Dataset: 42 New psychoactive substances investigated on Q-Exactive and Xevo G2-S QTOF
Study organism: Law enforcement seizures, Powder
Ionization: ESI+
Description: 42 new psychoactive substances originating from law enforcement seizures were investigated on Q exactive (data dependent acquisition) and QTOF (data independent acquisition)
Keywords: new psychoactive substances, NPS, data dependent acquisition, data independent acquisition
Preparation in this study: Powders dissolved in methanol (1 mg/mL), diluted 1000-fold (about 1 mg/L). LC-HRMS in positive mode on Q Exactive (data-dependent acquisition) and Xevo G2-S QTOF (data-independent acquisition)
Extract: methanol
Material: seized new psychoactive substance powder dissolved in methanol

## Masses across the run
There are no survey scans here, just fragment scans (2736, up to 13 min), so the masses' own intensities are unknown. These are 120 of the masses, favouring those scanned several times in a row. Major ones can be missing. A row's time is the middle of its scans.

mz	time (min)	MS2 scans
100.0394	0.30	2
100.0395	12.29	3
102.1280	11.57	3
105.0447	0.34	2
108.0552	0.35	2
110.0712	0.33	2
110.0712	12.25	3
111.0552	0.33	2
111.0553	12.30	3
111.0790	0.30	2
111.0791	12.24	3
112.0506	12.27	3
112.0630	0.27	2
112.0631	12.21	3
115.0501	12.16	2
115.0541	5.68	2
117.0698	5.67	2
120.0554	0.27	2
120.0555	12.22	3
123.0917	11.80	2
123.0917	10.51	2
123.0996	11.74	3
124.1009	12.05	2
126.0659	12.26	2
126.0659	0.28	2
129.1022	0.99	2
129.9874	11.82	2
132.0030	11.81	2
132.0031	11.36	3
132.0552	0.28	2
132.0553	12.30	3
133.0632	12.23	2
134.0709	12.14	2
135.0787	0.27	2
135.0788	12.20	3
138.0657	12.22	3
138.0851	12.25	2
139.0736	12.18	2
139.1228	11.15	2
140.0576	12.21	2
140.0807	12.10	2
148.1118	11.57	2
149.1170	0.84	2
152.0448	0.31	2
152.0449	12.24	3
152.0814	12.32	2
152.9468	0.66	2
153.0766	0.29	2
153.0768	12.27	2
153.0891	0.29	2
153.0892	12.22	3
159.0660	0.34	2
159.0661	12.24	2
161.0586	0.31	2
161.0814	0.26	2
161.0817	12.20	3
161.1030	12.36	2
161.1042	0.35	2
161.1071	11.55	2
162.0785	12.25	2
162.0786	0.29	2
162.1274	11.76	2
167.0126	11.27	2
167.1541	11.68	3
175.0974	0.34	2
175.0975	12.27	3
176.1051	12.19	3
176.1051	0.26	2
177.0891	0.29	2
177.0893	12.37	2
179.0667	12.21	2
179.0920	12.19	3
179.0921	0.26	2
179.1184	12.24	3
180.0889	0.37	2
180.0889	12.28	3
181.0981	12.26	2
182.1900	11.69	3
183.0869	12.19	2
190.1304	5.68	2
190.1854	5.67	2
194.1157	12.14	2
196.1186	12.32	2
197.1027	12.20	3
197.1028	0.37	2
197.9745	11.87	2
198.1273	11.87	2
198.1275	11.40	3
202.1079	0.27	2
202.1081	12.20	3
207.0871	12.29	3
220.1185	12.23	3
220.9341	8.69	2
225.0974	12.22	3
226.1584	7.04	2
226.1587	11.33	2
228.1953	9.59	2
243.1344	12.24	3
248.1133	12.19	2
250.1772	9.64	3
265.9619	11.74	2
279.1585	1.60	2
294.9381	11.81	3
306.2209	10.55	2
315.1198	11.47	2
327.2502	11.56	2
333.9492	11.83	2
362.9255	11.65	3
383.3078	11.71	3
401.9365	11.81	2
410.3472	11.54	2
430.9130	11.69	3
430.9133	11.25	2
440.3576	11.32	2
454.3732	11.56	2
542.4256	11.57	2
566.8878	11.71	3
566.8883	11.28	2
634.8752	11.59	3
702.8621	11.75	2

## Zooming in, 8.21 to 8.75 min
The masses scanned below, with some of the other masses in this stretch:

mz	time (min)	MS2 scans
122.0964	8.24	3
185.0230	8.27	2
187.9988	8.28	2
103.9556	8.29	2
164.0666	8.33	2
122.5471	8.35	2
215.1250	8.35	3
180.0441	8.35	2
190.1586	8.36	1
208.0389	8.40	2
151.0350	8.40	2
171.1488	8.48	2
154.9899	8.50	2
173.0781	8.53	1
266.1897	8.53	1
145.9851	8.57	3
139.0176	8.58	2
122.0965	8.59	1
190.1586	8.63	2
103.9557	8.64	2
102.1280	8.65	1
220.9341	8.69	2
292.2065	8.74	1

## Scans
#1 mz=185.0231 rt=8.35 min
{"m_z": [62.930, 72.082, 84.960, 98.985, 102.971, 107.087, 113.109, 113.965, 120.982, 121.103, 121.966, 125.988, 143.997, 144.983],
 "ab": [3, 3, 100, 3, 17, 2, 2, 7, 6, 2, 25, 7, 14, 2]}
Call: Reads as calcium adduct ion (CaC6H8N3Na+).

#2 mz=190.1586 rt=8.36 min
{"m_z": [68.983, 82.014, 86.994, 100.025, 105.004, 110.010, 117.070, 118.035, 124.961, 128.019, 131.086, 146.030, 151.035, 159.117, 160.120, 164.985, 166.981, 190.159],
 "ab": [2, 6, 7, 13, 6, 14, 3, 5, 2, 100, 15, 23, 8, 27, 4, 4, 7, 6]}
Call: Composition C13H20N+; not identified further. Some main peaks are unassigned, so the spectrum may be mixed.

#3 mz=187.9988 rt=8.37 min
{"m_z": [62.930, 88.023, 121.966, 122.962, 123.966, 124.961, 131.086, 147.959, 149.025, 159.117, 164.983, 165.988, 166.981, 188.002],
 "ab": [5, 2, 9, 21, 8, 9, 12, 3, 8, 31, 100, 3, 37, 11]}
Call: Likely inorganic or metal-containing ion.

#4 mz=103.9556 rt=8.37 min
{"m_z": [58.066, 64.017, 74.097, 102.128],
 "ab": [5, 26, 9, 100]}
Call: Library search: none. No formula scored well.

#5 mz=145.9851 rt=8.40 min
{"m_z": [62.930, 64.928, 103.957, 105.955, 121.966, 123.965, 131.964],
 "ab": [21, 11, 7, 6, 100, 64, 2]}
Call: Likely inorganic or metal-containing ion.

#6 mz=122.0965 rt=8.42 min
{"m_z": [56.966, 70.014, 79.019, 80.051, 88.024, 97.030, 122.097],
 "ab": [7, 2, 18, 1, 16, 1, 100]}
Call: Composition C8H12N+; not identified further. A better scan would help confirm this.

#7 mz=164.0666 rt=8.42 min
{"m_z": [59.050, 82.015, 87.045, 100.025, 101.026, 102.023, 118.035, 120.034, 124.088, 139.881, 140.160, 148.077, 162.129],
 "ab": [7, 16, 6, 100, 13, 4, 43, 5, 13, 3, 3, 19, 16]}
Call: Reads as magnesium adduct ion (MgC6H10N3O+).

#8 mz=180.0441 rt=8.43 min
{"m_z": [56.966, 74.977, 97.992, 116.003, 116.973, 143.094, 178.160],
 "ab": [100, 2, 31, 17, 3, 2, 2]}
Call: Reads as calcium adduct ion (CaC6H10N3O+).

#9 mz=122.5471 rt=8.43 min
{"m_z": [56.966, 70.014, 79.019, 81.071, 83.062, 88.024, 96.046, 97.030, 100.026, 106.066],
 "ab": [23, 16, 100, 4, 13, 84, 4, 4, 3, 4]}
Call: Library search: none. No formula scored well.

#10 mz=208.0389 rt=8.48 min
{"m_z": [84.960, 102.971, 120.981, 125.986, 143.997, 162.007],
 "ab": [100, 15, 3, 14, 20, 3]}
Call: Reads as calcium adduct ion (CaC7H10N3O2+).

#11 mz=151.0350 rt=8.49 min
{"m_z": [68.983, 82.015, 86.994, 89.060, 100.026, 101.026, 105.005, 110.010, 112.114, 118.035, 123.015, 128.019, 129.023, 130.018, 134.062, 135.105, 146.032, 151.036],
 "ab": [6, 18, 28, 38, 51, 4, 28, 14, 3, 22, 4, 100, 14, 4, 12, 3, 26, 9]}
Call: Reads as magnesium adduct ion (MgC5H7N2O2+).

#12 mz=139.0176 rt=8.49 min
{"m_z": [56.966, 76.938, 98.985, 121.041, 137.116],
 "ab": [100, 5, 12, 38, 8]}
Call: Reads as calcium adduct ion (CaC4H7N2O+). A better scan would help confirm this.

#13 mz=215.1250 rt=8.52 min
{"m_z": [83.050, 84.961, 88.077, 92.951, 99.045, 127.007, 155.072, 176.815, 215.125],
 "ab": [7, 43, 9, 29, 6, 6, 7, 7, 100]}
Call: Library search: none. No formula scored well.

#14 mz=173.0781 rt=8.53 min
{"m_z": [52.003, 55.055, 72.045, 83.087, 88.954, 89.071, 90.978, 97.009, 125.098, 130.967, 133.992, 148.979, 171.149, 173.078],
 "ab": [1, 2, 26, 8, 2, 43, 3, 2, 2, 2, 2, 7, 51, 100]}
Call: Composition C6H14NaO4+; not identified further. Another ion of the same compound would help confirm this. Some main peaks are unassigned, so the spectrum may be mixed.

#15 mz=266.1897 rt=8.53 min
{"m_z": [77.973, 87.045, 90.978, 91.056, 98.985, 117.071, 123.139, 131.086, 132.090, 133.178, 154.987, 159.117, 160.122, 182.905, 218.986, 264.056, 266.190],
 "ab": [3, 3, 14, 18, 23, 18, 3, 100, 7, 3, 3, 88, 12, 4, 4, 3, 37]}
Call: Best ion formula, uncertain: C19H24N+.
Peaks: 266.190 = precursor; 159.117 = C12H15+; 131.086 = C10H11+; 117.071 = C9H9+; 91.056 = C7H7+

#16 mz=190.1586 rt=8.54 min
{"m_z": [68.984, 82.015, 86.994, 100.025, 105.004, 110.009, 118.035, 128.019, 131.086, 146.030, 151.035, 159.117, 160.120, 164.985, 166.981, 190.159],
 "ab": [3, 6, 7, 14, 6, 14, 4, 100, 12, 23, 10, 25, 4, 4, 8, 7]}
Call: Composition C13H20N+; not identified further. Some main peaks are unassigned, so the spectrum may be mixed.

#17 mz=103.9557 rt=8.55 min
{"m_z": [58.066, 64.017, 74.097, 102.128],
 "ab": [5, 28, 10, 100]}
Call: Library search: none. No formula scored well.

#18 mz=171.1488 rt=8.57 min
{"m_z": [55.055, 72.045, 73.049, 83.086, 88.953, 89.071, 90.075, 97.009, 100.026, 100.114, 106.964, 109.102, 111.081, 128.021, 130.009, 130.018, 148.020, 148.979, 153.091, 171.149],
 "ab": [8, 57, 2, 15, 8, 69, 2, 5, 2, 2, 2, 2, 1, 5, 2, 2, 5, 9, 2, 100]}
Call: C9H19N2O+; most likely C9H18N2O as [M+H]+. No structure assigned.
Chance of each structure for C9H18N2O [M+H]+: 3-Cyclohexyl-1,1-dimethylurea, CN(C)C(=O)NC1CCCCC1 27%; none of these 73%
Peaks: 171.149 = precursor; 89.071 = C3H9N2O+; 83.086 = C6H11+; 72.045 = C3H6NO+; 55.055 = C4H7+

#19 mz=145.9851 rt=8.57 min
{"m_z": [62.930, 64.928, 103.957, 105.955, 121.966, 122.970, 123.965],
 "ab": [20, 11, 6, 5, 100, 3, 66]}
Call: Likely inorganic or metal-containing ion.

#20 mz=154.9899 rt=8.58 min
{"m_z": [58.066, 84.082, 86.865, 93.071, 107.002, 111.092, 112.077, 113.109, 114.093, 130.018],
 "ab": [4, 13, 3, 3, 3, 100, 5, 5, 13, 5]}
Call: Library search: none. No formula scored well.

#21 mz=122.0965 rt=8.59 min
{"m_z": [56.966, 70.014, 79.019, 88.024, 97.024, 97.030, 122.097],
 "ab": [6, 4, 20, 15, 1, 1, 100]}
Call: Best ion formula, uncertain: C8H12N+. A better scan would help confirm this.

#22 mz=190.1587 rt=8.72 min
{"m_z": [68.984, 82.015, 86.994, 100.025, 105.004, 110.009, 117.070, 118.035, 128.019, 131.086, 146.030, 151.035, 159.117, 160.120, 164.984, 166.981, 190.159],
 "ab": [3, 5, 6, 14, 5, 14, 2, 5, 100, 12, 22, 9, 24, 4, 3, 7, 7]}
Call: Composition C13H20N+; not identified further. Some main peaks are unassigned, so the spectrum may be mixed.

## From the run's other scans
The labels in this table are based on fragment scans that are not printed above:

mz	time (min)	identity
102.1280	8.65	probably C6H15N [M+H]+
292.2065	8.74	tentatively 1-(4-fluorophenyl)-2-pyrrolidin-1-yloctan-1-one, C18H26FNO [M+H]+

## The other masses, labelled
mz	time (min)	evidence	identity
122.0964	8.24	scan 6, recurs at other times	probably C8H12N+ (perhaps background, or a peak's tail)
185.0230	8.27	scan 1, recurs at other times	probably a calcium adduct ion (perhaps background, or a peak's tail)
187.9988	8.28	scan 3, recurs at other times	probably an inorganic or metal-containing ion (perhaps background, or a peak's tail)
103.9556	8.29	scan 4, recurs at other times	unknown (perhaps background, or a peak's tail)
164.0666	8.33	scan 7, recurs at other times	probably a magnesium adduct ion (perhaps background, or a peak's tail)
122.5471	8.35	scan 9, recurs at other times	unknown (perhaps background, or a peak's tail)
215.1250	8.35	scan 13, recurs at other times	unknown (perhaps background, or a peak's tail)
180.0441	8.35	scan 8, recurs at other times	probably a calcium adduct ion (perhaps background, or a peak's tail)
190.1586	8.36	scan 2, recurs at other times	probably C13H20N+ (the spectrum may be mixed) (perhaps background, or a peak's tail)
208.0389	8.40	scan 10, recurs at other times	probably a calcium adduct ion (perhaps background, or a peak's tail)
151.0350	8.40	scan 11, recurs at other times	probably a magnesium adduct ion (perhaps background, or a peak's tail)
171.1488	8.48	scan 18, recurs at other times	probably C9H18N2O [M+H]+ (perhaps background, or a peak's tail)
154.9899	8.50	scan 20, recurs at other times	unknown (perhaps background, or a peak's tail)
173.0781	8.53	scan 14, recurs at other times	probably C6H14NaO4+ (the spectrum may be mixed) (perhaps background, or a peak's tail)
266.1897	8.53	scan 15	tentatively C19H24N+
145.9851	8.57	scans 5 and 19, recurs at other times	probably an inorganic or metal-containing ion (perhaps background, or a peak's tail)
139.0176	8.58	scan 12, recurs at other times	probably a calcium adduct ion (perhaps background, or a peak's tail)
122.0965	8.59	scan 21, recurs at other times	tentatively C8H12N+ (perhaps background, or a peak's tail)
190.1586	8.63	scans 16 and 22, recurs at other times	probably C13H20N+ (the spectrum may be mixed) (perhaps background, or a peak's tail)
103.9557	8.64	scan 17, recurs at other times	unknown (perhaps background, or a peak's tail)
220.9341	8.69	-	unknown